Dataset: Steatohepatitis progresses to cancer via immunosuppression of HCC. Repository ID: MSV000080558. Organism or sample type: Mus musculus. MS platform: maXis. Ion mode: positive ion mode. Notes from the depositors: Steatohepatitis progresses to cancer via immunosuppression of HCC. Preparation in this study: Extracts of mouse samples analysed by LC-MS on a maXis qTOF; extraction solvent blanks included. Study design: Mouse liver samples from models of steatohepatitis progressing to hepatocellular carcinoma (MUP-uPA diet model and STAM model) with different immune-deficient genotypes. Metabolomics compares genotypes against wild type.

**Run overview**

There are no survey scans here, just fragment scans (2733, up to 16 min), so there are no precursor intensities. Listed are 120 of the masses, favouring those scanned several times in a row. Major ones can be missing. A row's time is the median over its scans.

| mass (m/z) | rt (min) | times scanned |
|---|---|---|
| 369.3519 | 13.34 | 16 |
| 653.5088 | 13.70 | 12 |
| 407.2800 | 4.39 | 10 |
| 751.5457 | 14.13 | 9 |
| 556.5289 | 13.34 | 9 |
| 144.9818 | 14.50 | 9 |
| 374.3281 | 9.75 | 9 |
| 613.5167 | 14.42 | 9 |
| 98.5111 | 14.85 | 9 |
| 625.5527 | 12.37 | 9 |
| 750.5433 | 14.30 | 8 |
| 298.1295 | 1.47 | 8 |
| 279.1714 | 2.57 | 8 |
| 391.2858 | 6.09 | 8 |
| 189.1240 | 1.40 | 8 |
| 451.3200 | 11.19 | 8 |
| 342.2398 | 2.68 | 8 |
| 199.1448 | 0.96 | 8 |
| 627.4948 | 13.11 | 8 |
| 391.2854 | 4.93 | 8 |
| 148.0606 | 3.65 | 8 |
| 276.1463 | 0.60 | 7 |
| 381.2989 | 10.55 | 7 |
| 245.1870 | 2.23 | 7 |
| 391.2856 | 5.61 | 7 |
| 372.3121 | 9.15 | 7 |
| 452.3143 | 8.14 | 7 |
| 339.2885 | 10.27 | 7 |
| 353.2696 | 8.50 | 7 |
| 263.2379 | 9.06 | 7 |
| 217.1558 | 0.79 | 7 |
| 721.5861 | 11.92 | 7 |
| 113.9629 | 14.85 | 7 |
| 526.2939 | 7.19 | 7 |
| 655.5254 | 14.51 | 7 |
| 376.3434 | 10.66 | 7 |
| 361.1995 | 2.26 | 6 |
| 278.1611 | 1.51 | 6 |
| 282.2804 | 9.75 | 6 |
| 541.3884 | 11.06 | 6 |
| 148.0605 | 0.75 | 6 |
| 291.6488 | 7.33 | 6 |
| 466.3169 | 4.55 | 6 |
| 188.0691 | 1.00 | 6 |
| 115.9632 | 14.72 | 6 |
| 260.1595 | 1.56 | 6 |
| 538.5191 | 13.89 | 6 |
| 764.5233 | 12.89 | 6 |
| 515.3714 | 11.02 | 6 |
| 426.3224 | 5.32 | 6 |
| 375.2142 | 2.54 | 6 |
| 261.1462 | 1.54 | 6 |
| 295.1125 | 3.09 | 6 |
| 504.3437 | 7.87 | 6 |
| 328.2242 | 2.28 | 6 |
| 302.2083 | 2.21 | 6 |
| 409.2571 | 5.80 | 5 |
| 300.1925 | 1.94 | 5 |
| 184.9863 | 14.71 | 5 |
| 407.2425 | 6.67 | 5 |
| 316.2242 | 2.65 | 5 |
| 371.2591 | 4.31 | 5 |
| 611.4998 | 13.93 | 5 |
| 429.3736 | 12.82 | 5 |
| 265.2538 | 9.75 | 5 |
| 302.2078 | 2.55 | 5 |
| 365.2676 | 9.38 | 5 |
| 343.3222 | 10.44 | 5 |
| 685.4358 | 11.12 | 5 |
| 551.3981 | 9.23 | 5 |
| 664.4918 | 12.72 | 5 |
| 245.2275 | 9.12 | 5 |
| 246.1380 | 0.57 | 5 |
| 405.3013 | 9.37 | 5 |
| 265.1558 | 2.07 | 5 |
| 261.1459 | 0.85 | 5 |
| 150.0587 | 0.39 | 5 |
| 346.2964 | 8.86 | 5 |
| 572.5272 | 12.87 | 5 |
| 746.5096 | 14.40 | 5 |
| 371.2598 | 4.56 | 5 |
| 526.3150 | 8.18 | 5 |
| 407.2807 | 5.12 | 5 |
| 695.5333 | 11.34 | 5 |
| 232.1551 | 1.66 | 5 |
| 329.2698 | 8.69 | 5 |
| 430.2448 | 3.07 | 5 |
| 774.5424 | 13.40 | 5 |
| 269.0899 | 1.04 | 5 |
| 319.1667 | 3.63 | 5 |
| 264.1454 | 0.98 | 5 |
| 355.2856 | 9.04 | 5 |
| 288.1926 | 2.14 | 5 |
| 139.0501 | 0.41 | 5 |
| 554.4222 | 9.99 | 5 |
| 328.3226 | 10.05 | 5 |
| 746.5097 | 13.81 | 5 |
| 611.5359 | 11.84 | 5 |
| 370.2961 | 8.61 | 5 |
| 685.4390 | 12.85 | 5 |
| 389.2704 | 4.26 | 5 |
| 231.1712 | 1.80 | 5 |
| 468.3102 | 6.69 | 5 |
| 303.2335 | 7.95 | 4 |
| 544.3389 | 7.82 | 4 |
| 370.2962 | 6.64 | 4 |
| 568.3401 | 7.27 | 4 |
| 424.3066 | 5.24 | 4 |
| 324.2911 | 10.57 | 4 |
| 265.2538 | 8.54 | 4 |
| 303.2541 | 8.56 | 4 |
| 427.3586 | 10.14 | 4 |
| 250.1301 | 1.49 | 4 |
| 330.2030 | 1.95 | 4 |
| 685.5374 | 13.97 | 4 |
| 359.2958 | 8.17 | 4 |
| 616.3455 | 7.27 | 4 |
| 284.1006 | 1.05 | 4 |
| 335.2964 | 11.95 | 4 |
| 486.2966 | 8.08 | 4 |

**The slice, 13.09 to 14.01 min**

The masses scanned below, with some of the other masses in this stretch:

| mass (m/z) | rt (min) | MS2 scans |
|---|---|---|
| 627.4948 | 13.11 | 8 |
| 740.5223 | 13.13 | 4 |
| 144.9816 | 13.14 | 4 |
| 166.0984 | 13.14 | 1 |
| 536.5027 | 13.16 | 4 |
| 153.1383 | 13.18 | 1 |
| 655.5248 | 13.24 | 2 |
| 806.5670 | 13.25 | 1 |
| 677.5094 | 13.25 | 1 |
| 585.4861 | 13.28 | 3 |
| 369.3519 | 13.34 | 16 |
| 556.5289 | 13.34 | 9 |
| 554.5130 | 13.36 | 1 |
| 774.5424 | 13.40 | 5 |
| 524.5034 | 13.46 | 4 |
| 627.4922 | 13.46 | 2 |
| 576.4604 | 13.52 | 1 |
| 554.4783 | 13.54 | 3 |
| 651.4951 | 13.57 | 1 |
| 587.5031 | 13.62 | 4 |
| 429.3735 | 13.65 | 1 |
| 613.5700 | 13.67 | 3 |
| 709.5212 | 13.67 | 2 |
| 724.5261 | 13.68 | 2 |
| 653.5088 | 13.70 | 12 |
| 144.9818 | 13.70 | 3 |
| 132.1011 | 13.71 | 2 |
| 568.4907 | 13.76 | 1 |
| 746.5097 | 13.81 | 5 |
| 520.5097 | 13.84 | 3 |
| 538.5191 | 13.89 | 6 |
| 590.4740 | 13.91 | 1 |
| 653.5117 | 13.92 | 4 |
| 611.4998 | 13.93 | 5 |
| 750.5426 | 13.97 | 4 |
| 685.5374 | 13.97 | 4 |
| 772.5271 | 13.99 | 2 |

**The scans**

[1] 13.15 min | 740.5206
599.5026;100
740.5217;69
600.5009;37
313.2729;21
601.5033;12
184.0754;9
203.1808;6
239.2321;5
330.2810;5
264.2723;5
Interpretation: Composition C41H75NO8P+; not identified further. Estimated probability 1.00. Likely class: Glycerophospholipids.
Peak assignments:
  184.0754: C12H10NO+
  313.2729: C19H37O3+
  330.2810: C22H36NO+
  599.5026: C39H67O4+
  600.5009: C38H66NO4+
  740.5217: C41H75NO8P+ (precursor)

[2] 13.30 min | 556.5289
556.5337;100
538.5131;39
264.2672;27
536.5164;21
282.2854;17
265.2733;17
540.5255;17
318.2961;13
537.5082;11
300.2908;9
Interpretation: Tentative composition C34H70NO4+.

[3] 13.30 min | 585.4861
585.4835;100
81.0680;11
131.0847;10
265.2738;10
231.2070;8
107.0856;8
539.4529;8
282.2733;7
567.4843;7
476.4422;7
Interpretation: Tentative composition C38H65O4+. A better scan would help confirm this.

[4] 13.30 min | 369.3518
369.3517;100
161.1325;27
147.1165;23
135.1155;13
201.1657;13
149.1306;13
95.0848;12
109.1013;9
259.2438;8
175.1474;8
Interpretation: Composition C27H45+; not identified further. A better scan would help confirm this. Estimated probability 0.98.
Peak assignments:
  95.0848: C7H11+
  109.1013: C8H13+
  147.1165: C11H15+
  161.1325: C12H17+
  175.1474: C13H19+
  369.3517: C27H45+ (precursor)

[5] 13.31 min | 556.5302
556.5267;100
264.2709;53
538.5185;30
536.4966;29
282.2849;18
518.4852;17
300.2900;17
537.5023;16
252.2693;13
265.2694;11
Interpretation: Tentative composition C34H70NO4+. A better scan would help confirm this.

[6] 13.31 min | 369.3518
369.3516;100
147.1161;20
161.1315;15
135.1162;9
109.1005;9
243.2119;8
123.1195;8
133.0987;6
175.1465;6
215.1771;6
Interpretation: Composition C27H45+; not identified further. A better scan would help confirm this.

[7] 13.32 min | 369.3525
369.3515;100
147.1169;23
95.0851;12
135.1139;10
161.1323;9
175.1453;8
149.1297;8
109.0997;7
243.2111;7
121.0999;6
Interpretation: Composition C27H45+; not identified further.

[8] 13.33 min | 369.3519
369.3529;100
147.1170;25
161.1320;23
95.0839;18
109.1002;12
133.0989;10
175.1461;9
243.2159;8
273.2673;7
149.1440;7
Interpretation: Composition C27H45+; not identified further. A better scan would help confirm this.

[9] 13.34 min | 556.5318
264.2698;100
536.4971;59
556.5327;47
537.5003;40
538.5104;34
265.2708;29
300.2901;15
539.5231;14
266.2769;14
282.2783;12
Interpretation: Tentative composition C34H70NO4+. A better scan would help confirm this.

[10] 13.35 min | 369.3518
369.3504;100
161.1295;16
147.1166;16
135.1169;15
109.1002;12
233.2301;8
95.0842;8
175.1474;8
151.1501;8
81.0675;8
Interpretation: Composition C27H45+; not identified further.

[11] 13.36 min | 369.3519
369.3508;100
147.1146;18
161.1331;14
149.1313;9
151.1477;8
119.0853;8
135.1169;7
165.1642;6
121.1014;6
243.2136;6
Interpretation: Composition C27H45+; not identified further.

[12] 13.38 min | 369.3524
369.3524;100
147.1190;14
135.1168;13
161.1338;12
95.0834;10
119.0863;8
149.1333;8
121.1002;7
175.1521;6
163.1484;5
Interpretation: Composition C27H45+; not identified further.

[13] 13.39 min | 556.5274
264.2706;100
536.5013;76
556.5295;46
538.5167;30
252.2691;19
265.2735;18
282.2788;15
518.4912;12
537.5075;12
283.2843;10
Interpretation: Tentative composition C34H70NO4+. A better scan would help confirm this.

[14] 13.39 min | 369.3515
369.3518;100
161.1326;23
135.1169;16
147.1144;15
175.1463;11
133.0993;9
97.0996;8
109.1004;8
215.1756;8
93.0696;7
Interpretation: Tentatively Cholesterol, CC(C)CCCC(C)C1CCC2C3CC=C4CC(O)CCC4(C)C3CCC12C (C27H46O, [M+H-H2O]+).

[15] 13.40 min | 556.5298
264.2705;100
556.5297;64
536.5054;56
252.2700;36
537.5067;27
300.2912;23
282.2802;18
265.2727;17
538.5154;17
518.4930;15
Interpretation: Composition C34H70NO4+; not identified further. A better scan would help confirm this.

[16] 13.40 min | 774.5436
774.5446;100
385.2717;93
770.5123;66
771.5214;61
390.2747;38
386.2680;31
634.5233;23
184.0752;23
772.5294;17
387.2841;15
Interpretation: Tentative composition C45H77NO7P+. Estimated probability 0.75. Likely class: Glycerophospholipids.
Peak assignments:
  184.0752: C12H10NO+
  390.2747: C20H41NO4P+
  774.5446: C45H77NO7P+ (precursor)

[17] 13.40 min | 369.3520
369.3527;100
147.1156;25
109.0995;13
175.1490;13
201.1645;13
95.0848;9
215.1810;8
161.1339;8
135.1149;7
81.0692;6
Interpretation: Composition C27H45+; not identified further.

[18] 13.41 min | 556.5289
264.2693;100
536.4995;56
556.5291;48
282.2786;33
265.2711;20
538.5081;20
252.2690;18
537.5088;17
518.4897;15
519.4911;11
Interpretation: Tentative composition C34H70NO4+. Estimated probability 0.58. Likely class: Sphingolipids.
Peak assignments:
  252.2690: C17H34N+
  264.2693: C18H34N+
  282.2786: C18H36NO+
  556.5291: C34H70NO4+ (precursor)

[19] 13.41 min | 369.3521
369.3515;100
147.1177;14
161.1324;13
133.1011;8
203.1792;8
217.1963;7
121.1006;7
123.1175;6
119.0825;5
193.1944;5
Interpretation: Composition C27H45+; not identified further.

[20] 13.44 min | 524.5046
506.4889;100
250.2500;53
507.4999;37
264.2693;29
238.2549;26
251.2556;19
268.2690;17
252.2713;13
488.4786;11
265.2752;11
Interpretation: Composition C33H66NO3+; not identified further. A better scan would help confirm this.

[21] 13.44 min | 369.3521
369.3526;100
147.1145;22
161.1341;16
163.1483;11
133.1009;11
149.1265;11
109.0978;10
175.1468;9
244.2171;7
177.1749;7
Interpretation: Composition C27H45+; not identified further.

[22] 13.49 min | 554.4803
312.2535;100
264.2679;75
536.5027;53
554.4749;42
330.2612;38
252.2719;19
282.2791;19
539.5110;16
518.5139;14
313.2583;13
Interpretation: Tentatively CC(C)CCCCCCCCCCCC(=O)OC(CCCCCCCCCCC(C)C)CC(=O)NCC(=O)O or a related isomer (C33H63NO5, [M+H]+). Estimated probability 0.52. Likely class: Carboxylic acids and derivatives.
Candidates for C33H63NO5 [M+H]+, with the chance of each:
  CC(C)CCCCCCCCCCCC(=O)OC(CCCCCCCCCCC(C)C)CC(=O)NCC(=O)O 0.23
  Topostin B-553, CCCCCCCCCCCCCC(CC(=O)NCC(=O)O)OC(=O)CCCCCCCCCCCC(C)C 0.04
  none of these 0.73
Peak assignments:
  264.2679: C18H34N+
  282.2791: C18H36NO+
  312.2535: C18H34NO3+
  330.2612: C18H36NO4+
  554.4749: C33H64NO5+ (precursor)

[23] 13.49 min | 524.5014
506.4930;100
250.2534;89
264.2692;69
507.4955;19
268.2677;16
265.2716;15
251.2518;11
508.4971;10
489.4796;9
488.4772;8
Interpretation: Ion C33H66NO3+, likely [M+H]+ of C33H65NO3; structure open. A better scan would help confirm this. Estimated probability 0.74.
Peak assignments:
  250.2534: C17H32N+
  264.2692: C18H34N+
  506.4930: C33H64NO2+ (H2O lost)

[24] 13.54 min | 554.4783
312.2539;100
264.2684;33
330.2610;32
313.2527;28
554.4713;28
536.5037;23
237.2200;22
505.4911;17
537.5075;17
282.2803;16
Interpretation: Tentative composition C33H64NO5+. Estimated probability 0.83.
Candidates for C33H63NO5 [M+H]+, with the chance of each:
  Topostin B-553, CCCCCCCCCCCCCC(CC(=O)NCC(=O)O)OC(=O)CCCCCCCCCCCC(C)C 0.19
  2-(9-tetradecanoyloxyheptadecanoylamino)acetic acid, CCCCCCCCCCCCCC(=O)OC(CCCCCCCC)CCCCCCCC(=O)NCC(=O)O 0.04
  none of these 0.77
Peak assignments:
  237.2200: C16H29O+
  264.2684: C18H34N+
  282.2803: C18H36NO+
  312.2539: C18H34NO3+
  554.4713: C33H64NO5+ (precursor)

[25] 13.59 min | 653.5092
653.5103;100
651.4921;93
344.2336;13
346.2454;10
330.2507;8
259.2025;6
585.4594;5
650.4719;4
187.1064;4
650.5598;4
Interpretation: Tentative composition C40H70NaO5+. Another ion of the same compound would help confirm this.

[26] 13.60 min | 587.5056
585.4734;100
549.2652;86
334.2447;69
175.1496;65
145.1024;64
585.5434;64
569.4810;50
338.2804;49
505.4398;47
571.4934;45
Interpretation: Tentative composition C38H67O4+.

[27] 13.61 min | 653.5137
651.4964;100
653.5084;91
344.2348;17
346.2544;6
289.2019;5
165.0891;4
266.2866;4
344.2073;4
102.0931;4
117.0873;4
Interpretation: Tentative composition C40H70NaO5+. Another ion of the same compound would help confirm this.

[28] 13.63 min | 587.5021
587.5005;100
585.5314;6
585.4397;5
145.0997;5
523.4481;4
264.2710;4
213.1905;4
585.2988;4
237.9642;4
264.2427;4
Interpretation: Tentative composition C38H67O4+. A better scan would help confirm this.

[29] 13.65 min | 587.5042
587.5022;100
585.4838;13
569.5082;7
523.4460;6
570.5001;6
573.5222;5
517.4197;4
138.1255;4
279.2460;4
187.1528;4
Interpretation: Tentative composition C38H67O4+. A better scan would help confirm this.

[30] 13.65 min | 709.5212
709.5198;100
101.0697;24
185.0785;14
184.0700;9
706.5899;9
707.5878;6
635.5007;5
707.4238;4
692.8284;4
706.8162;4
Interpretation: Fragments with one fitting formula: 101.0697 C4H9N2O+.

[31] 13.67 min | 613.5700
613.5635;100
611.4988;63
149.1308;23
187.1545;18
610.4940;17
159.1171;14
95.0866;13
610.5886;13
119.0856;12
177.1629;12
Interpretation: Fragments with one fitting formula: 159.1171 C12H15+, 119.0856 C9H11+, 95.0866 C7H11+.

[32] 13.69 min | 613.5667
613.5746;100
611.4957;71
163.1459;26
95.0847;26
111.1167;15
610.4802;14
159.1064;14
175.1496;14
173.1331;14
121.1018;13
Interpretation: Fragments with one fitting formula: 173.1331 C13H17+, 121.1018 C9H13+, 111.1167 C8H15+.

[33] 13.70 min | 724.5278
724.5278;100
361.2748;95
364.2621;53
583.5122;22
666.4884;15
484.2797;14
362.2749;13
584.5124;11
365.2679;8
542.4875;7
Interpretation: Ion C41H75NO7P+, likely [M+H]+ of C41H74NO7P; structure open. Estimated probability 0.99. Likely class: Glycerophospholipids.
Peak assignments:
  361.2748: C23H37O3+
  484.2797: C25H43NO6P+
  583.5122: C39H67O3+
  584.5124: C35H71NO3P+
  666.4884: C38H69NO6P+ (C3H6O lost)
  724.5278: C41H75NO7P+ (precursor)

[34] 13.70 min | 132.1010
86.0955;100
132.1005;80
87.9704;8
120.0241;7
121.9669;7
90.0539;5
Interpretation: Losses from the precursor: CH2O2 to 86.0955. Fragments with one fitting formula: 90.0539 C3H8NO2+, 86.0955 C5H12N+. Possible markers: 86.0955 (leucine or isoleucine immonium).

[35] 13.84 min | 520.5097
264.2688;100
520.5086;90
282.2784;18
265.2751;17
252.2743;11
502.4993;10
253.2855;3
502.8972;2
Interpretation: Composition C34H66NO2+; not identified further. Estimated probability 1.00. Likely class: Sphingolipids.
Peak assignments:
  264.2688: C18H34N+
  282.2784: C18H36NO+
  502.4993: C34H64NO+ (H2O lost)
  520.5086: C34H66NO2+ (precursor)

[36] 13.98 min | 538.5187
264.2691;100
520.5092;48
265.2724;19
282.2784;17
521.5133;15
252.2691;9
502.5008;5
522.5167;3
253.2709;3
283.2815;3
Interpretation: [M+H]+ of Cer 18:1;O2/16:0, C34H67NO3 (rule-based lipid annotation).
Peak assignments:
  252.2691: C17H34N+
  264.2691: C18H34N+
  282.2784: C18H36NO+
  502.5008: C34H64NO+ (2 H2O lost)
  520.5092: C34H66NO2+ (H2O lost)

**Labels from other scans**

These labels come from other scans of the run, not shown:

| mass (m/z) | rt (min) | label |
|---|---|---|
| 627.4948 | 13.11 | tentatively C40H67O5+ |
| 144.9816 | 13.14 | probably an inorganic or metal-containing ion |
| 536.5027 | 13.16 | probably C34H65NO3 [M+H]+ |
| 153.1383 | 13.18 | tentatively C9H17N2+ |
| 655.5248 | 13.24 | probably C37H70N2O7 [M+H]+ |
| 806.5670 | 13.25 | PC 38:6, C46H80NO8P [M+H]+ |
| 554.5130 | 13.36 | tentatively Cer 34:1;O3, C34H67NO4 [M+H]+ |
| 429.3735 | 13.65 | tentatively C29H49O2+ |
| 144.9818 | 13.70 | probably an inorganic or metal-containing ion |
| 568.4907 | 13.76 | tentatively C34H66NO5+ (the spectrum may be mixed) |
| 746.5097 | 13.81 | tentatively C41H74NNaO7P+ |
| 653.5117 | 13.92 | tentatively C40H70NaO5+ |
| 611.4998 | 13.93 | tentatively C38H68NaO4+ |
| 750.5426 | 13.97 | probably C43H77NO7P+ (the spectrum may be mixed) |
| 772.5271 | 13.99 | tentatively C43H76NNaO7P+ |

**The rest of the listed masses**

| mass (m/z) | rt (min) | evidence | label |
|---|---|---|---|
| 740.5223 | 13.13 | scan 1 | C41H75NO8P+ |
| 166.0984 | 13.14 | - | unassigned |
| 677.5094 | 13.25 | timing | probably [M+Na]+ of the molecule that gives 655.5248 (C37H70N2O7) |
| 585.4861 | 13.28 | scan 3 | tentatively C38H65O4+ |
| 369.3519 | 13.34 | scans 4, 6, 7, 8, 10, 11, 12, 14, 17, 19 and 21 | tentatively Cholesterol, C27H46O [M+H-H2O]+ |
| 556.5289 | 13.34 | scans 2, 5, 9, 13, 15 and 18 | tentatively C34H70NO4+ |
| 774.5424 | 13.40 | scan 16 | tentatively C45H77NO7P+ |
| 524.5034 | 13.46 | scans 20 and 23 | probably C33H65NO3 [M+H]+ |
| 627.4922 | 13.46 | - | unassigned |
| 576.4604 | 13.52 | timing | probably [M+Na]+ of the molecule that gives 554.4783 (C33H63NO5) |
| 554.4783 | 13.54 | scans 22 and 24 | tentatively CC(C)CCCCCCCCCCCC(=O)OC(CCCCCCCCCCC(C)C)CC(=O)NCC(=O)O or an isomer, C33H63NO5 [M+H]+ |
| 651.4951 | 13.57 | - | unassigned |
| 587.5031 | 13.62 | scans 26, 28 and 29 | tentatively C38H67O4+ |
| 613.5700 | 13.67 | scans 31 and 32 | unassigned |
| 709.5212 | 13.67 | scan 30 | unassigned |
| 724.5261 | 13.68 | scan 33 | probably C41H74NO7P [M+H]+ |
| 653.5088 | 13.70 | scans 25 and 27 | tentatively C40H70NaO5+ |
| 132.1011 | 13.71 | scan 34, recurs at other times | unassigned (perhaps background, or a peak's tail) |
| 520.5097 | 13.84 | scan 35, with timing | probably [M+H-H2O]+ of the molecule that gives 538.5191 (Cer 18:1;O2/16:0) |
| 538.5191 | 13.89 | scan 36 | Cer 18:1;O2/16:0, C34H67NO3 [M+H]+ |
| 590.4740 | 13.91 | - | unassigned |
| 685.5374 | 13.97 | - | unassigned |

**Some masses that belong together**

- At 13.24 min, 2 masses probably come from one molecule, C37H70N2O7: 655.5248 [M+H]+ and 677.5094 [M+Na]+.
- At 13.54 min, 2 masses probably come from one molecule, tentatively CC(C)CCCCCCCCCCCC(=O)OC(CCCCCCCCCCC(C)C)CC(=O)NCC(=O)O or an isomer (C33H63NO5): 554.4783 [M+H]+ and 576.4604 [M+Na]+.
- At 13.89 min, 2 masses probably come from one molecule, Cer 18:1;O2/16:0 (C34H67NO3): 538.5191 [M+H]+ and 520.5097 [M+H-H2O]+.